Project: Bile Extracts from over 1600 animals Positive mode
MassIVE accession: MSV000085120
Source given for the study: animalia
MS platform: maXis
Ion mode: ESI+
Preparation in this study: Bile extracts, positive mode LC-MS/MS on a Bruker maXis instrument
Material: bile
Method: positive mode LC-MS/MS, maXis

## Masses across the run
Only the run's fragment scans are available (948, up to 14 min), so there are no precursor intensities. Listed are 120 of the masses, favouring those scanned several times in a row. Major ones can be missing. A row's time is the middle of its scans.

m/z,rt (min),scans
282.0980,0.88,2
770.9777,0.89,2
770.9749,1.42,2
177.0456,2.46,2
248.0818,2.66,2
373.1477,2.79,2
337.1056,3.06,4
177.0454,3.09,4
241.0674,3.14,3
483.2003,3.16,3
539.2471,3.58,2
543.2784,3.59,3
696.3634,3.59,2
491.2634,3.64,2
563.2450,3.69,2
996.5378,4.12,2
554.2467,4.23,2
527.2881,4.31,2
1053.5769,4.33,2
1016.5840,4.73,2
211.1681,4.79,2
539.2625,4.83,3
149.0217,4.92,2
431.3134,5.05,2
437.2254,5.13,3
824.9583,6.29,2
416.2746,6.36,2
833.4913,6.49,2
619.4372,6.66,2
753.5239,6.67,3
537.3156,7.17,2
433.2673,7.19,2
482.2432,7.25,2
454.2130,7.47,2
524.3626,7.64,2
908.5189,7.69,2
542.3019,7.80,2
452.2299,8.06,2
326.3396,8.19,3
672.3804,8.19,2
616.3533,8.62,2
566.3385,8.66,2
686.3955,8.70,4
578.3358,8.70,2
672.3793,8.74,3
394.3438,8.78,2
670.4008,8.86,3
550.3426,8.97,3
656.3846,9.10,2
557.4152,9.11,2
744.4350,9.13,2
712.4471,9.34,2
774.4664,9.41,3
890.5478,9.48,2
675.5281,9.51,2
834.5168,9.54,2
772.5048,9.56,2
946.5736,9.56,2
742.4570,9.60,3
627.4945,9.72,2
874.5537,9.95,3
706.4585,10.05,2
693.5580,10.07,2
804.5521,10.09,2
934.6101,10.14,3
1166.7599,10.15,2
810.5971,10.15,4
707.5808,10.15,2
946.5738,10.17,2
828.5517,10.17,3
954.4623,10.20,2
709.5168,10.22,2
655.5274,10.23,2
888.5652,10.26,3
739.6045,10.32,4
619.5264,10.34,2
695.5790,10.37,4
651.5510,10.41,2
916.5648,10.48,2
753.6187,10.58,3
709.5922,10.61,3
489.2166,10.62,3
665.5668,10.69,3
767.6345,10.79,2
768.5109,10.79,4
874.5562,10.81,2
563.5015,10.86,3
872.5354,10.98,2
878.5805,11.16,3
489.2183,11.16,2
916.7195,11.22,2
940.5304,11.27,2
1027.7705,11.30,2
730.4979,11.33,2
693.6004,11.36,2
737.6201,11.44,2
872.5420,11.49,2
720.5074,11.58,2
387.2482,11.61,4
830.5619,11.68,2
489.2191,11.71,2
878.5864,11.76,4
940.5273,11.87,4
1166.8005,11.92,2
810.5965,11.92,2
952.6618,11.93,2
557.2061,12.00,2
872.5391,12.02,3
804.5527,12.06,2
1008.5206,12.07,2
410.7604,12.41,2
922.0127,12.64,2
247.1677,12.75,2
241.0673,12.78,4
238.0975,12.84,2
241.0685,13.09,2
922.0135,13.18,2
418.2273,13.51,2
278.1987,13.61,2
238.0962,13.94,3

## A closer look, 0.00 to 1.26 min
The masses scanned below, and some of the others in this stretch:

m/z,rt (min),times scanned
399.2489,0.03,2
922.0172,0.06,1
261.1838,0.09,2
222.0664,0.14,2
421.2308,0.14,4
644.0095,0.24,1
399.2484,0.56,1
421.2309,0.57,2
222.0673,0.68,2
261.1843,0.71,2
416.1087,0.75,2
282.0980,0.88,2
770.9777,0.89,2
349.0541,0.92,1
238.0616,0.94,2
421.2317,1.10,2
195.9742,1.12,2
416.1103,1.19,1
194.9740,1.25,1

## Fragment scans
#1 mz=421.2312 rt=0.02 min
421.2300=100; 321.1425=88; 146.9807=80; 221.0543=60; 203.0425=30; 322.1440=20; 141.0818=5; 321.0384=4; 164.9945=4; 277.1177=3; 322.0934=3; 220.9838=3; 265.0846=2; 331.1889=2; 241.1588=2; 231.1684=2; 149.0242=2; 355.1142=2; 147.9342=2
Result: Ion C18H39NaO7P+, likely [M+Na]+ of C18H39O7P; structure open. Class: Organic phosphoric acids and derivatives.
Peak assignments: m/z 146.9807 C2H5NaO4P+; m/z 203.0425 C6H13NaO4P+; m/z 221.0543 C6H15NaO5P+; m/z 321.1425 C12H27NaO6P+; m/z 421.2300 precursor
Possible structures for C18H39O7P [M+Na]+ (probability): 17% Tri(butoxyethyl)phosphate, CCCCOCCOP(=O)(OCCOCCCC)OCCOCCCC; 83% other

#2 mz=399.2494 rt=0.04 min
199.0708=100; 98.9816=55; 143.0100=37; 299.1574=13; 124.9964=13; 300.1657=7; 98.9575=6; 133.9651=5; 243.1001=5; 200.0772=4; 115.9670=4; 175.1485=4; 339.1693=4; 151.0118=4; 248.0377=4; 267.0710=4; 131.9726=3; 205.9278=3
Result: Likely Tri(butoxyethyl)phosphate, CCCCOCCOP(=O)(OCCOCCCC)OCCOCCCC (C18H39O7P, [M+H]+). Class: Organic phosphoric acids and derivatives. This scan alone may not settle the call.
Peak assignments: m/z 143.0100 C2H8O5P+; m/z 199.0708 C6H16O5P+
Possible structures for C18H39O7P [M+H]+ (probability): 74% Tri(butoxyethyl)phosphate, CCCCOCCOP(=O)(OCCOCCCC)OCCOCCCC; 26% other

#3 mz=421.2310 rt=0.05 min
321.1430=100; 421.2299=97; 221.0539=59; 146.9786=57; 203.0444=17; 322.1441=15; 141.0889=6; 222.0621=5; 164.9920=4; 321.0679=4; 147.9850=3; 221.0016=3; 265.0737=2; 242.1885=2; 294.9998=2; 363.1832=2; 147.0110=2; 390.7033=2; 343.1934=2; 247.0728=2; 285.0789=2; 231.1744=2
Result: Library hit: Tri(butoxyethyl)phosphate; C18H39O7P; [M+Na]+; CCCCOCCOP(=O)(OCCOCCCC)OCCOCCCC. Class: Organic acids and derivatives / Organic phosphoric acids and derivatives.
Peak assignments: m/z 221.0539 C6H15NaO5P+; m/z 321.1430 C12H27NaO6P+; m/z 421.2299 precursor

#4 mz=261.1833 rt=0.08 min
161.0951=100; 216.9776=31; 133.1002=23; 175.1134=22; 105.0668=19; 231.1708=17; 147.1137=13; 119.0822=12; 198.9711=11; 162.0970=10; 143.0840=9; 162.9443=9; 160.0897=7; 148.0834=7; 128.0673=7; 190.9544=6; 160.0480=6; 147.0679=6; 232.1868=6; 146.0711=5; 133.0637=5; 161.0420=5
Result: Ion formula probably C17H25O2+. This scan alone may not settle the call.

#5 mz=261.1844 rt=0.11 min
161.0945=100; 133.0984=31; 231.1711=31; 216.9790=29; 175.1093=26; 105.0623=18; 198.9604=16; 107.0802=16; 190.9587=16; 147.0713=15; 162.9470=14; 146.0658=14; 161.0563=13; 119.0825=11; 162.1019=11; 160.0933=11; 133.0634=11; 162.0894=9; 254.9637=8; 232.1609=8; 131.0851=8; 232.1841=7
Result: Ion formula probably C17H25O2+. Much of the strong signal is not assigned to this ion.

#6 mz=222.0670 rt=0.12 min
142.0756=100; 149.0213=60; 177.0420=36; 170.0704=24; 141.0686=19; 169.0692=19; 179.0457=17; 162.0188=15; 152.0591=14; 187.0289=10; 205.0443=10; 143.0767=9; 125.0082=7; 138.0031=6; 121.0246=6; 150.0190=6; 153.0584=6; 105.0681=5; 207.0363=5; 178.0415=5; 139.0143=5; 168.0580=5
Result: The ion is C12H13ClNO+. This scan alone may not settle the call. Much of the strong signal is not assigned to this ion.

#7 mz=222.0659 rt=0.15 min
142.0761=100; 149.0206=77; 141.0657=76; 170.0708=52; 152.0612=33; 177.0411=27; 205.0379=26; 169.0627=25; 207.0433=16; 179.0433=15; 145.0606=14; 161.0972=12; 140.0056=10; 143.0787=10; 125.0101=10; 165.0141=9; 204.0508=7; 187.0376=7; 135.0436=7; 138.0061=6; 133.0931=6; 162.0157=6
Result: The ion is C12H13ClNO+. This scan alone may not settle the call.

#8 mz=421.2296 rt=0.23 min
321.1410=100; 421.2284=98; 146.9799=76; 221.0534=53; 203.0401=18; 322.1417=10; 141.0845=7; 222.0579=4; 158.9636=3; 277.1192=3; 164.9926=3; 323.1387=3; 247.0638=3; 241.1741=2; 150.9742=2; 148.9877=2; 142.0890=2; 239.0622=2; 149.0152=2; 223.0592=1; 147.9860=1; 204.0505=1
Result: Ion C18H39NaO7P+, likely [M+Na]+ of C18H39O7P; structure open. Class: Organic phosphoric acids and derivatives.
Peak assignments: m/z 146.9799 C2H5NaO4P+; m/z 221.0534 C6H15NaO5P+; m/z 321.1410 C12H27NaO6P+; m/z 421.2284 precursor
Possible structures for C18H39O7P [M+Na]+ (probability): 17% Tri(butoxyethyl)phosphate, CCCCOCCOP(=O)(OCCOCCCC)OCCOCCCC; 83% other

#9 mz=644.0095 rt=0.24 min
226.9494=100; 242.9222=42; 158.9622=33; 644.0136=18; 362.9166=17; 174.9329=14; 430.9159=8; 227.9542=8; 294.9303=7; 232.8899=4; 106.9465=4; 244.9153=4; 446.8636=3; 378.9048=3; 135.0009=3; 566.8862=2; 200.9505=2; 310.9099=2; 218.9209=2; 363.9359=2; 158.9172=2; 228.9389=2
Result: Reads as inorganic or metal-containing ion.

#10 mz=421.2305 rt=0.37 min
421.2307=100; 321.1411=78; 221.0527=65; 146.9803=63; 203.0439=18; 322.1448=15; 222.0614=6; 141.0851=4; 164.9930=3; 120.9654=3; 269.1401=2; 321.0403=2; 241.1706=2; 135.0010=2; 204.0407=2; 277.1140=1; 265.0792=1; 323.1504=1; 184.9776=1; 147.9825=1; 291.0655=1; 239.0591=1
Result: Ion C18H39NaO7P+, likely [M+Na]+ of C18H39O7P; structure open. Class: Organic phosphoric acids and derivatives.
Peak assignments: m/z 146.9803 C2H5NaO4P+; m/z 203.0439 C6H13NaO4P+; m/z 221.0527 C6H15NaO5P+; m/z 321.1411 C12H27NaO6P+; m/z 421.2307 precursor
Possible structures for C18H39O7P [M+Na]+ (probability): 17% Tri(butoxyethyl)phosphate, CCCCOCCOP(=O)(OCCOCCCC)OCCOCCCC; 83% other

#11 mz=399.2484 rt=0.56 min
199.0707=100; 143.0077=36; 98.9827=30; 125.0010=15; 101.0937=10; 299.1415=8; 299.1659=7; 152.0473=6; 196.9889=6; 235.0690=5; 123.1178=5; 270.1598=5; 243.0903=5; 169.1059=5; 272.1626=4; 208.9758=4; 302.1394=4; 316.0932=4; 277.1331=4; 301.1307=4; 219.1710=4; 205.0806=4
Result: [M+H]+ of C18H39O7P; probably Tri(butoxyethyl)phosphate, CCCCOCCOP(=O)(OCCOCCCC)OCCOCCCC or a near isomer. Class: Organic phosphoric acids and derivatives.
Peak assignments: m/z 98.9827 H4O4P+; m/z 199.0707 C6H16O5P+
Possible structures for C18H39O7P [M+H]+ (probability): 37% Tri(butoxyethyl)phosphate, CCCCOCCOP(=O)(OCCOCCCC)OCCOCCCC; 63% other

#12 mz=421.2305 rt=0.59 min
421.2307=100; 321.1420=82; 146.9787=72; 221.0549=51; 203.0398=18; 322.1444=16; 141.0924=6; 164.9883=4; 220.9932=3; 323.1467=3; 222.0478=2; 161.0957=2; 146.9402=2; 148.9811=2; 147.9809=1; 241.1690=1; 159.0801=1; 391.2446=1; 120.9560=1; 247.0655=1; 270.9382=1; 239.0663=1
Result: [M+Na]+, C18H39O7P, CCCCOCCOP(=O)(OCCOCCCC)OCCOCCCC, Tri(butoxyethyl)phosphate [level 2]. Belongs to Organic acids and derivatives > Organic phosphoric acids and derivatives.
Peak assignments: m/z 321.1420 C12H27NaO6P+; m/z 421.2307 precursor

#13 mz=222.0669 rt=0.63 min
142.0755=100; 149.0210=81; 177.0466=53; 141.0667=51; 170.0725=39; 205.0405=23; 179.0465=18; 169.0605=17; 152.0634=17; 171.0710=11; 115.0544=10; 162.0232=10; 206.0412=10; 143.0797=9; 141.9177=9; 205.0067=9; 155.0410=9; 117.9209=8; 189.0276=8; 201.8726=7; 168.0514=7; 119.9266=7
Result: The ion is C12H13ClNO+. This scan alone may not settle the call. Much of the strong signal is not assigned to this ion.

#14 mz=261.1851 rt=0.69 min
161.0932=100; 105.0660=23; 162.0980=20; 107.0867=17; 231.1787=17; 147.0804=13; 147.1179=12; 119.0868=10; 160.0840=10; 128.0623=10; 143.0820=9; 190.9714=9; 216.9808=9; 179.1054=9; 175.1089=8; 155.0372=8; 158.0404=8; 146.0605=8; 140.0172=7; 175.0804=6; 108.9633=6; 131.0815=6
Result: Ion formula probably C17H25O2+. This scan alone may not settle the call. Much of the strong signal is not assigned to this ion.

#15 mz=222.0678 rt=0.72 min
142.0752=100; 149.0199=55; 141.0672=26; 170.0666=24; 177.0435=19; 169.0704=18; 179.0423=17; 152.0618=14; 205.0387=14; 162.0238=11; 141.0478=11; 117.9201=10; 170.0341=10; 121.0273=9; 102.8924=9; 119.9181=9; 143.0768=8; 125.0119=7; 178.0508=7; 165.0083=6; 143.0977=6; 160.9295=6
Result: The ion is C12H13ClNO+. This scan alone may not settle the call. Much of the strong signal is not assigned to this ion.

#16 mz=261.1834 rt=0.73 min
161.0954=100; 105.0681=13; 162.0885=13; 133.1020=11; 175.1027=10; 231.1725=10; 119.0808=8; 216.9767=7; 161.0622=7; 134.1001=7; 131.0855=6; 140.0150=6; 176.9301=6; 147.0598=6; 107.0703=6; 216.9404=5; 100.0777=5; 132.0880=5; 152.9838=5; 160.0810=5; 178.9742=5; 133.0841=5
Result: Ion formula probably C17H25O2+.
Peak assignments: m/z 131.0855 C10H11+; m/z 161.0954 C11H13O+; m/z 231.1725 C16H23O+ (loss of CH2O)

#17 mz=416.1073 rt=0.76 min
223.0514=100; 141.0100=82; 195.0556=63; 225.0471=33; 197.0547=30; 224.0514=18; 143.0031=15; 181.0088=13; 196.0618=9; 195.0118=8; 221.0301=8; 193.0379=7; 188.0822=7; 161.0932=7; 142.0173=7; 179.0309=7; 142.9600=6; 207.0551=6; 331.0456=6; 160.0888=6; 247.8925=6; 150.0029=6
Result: Formula candidates: C14H23N3NaO8S+ 0.12.

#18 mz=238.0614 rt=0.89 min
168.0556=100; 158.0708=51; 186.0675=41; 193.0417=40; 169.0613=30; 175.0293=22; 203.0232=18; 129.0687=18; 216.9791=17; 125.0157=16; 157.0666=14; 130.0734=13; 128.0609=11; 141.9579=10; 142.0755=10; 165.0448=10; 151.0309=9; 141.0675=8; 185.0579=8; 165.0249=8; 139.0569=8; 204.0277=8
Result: Mass differences fit H2O + NH3 to 203.0232. Formula candidates: C12H13ClNO2+ 0.52. Top candidate: [M+H]+ of C12H12ClNO2. Under C12H13ClNO2+: fragment formulas: 175.0293 C11H8Cl+, 168.0556 C9H11ClN+, 165.0448 C10H10Cl+, 129.0687 C10H9+.

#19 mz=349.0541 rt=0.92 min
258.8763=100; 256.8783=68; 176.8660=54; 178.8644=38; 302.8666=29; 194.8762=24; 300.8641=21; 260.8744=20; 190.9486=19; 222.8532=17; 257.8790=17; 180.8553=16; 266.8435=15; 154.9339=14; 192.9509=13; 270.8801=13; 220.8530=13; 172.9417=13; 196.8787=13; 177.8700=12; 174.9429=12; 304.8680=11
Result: Reads as inorganic or metal-containing ion.

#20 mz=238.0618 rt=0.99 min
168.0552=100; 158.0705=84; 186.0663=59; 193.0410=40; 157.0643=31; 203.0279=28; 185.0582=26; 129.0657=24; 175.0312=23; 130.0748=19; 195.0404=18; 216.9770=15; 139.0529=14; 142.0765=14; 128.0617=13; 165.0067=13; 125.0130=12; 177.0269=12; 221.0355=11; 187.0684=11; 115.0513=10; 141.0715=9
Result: Ion formula probably C12H13ClNO2+. This spectrum alone may not be enough to confirm it.
Peak assignments: m/z 128.0617 C10H8+•; m/z 139.0529 C11H7+; m/z 142.0765 C11H10+•; m/z 157.0643 C11H9O+ (loss of CH4ClNO); m/z 158.0705 C11H10O+•; m/z 168.0552 C12H8O+•; m/z 185.0582 C9H12ClNO+•; m/z 193.0410 C11H10ClO+ (loss of CH3NO); m/z 221.0355 C12H10ClO2+ (loss of NH3)
Possible structures for C12H12ClNO2 [M+H]+ (probability): 16% 4-amino-4-(2-chlorophenyl)cyclohexane-1,3-dione, NC1(c2ccccc2Cl)CCC(=O)CC1=O; 3% 3-amino-3-(2-chlorophenyl)cyclohexane-1,2-dione, NC1(c2ccccc2Cl)CCCC(=O)C1=O (in silico); 81% other

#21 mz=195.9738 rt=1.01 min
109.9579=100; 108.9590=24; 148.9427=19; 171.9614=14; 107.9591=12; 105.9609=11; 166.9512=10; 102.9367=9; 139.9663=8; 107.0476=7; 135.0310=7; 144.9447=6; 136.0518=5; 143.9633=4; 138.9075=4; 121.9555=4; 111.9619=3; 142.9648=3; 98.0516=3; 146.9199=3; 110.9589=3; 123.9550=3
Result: Reads as inorganic or metal-containing ion.

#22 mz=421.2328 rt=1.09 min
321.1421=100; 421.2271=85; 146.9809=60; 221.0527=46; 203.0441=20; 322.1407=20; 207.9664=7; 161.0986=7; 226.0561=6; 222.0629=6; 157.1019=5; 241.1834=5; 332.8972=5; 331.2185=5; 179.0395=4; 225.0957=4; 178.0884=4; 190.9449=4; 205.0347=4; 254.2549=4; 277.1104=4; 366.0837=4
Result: [M+Na]+ of C18H39O7P; best candidate, uncertain: Tri(butoxyethyl)phosphate, CCCCOCCOP(=O)(OCCOCCCC)OCCOCCCC. Class: Organic phosphoric acids and derivatives. This scan alone may not settle the call.
Peak assignments: m/z 146.9809 C2H5NaO4P+; m/z 221.0527 C6H15NaO5P+; m/z 321.1421 C12H27NaO6P+; m/z 421.2271 precursor
Possible structures for C18H39O7P [M+Na]+ (probability): 59% Tri(butoxyethyl)phosphate, CCCCOCCOP(=O)(OCCOCCCC)OCCOCCCC; 41% other

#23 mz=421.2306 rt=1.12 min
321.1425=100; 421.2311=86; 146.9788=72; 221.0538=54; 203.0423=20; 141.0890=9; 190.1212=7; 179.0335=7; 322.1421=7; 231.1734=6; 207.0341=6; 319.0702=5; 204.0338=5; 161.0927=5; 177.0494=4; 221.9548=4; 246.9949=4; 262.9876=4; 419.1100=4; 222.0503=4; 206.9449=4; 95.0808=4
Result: Ion C18H39NaO7P+, likely [M+Na]+ of C18H39O7P; structure open. Class: Organic phosphoric acids and derivatives.
Peak assignments: m/z 203.0423 C6H13NaO4P+; m/z 221.0538 C6H15NaO5P+; m/z 231.1734 C16H23O+; m/z 321.1425 C12H27NaO6P+; m/z 421.2311 precursor
Possible structures for C18H39O7P [M+Na]+ (probability): 17% Tri(butoxyethyl)phosphate, CCCCOCCOP(=O)(OCCOCCCC)OCCOCCCC; 83% other

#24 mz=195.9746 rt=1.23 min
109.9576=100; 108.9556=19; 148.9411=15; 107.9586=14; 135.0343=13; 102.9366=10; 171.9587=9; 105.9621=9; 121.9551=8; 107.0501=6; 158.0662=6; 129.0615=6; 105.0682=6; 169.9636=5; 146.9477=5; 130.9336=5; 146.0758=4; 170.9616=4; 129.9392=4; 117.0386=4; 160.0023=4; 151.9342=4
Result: Reads as inorganic or metal-containing ion.

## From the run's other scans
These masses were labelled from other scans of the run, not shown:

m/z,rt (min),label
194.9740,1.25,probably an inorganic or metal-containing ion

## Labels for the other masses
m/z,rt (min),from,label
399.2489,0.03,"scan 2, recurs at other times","likely Tri(butoxyethyl)phosphate, C18H39O7P [M+H]+, usually a lab contaminant (perhaps background, or a peak's tail)"
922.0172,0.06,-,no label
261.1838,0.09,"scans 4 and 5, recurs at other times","tentatively C17H25O2+ (perhaps background, or a peak's tail)"
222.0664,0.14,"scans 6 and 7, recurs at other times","probably C12H13ClNO+ (the spectrum may be mixed) (perhaps background, or a peak's tail)"
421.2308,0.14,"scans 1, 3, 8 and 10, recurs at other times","putatively Tri(butoxyethyl)phosphate, C18H39O7P [M+Na]+, usually a lab contaminant (perhaps background, or a peak's tail)"
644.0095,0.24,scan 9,probably an inorganic or metal-containing ion
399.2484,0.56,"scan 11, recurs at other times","likely Tri(butoxyethyl)phosphate or an isomer, C18H39O7P [M+H]+, usually a lab contaminant (perhaps background, or a peak's tail)"
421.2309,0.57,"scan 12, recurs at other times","putatively Tri(butoxyethyl)phosphate, C18H39O7P [M+Na]+, usually a lab contaminant (perhaps background, or a peak's tail)"
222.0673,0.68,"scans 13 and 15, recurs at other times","probably C12H13ClNO+ (the spectrum may be mixed) (perhaps background, or a peak's tail)"
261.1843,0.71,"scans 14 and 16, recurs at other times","tentatively C17H25O2+ (the spectrum may be mixed) (perhaps background, or a peak's tail)"
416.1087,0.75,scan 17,no label
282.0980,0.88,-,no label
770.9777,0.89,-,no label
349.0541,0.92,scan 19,probably an inorganic or metal-containing ion
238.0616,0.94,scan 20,tentatively C12H13ClNO2+
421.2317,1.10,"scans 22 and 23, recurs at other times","tentatively Tri(butoxyethyl)phosphate, C18H39O7P [M+Na]+, usually a lab contaminant (perhaps background, or a peak's tail)"
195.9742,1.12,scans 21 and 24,probably an inorganic or metal-containing ion
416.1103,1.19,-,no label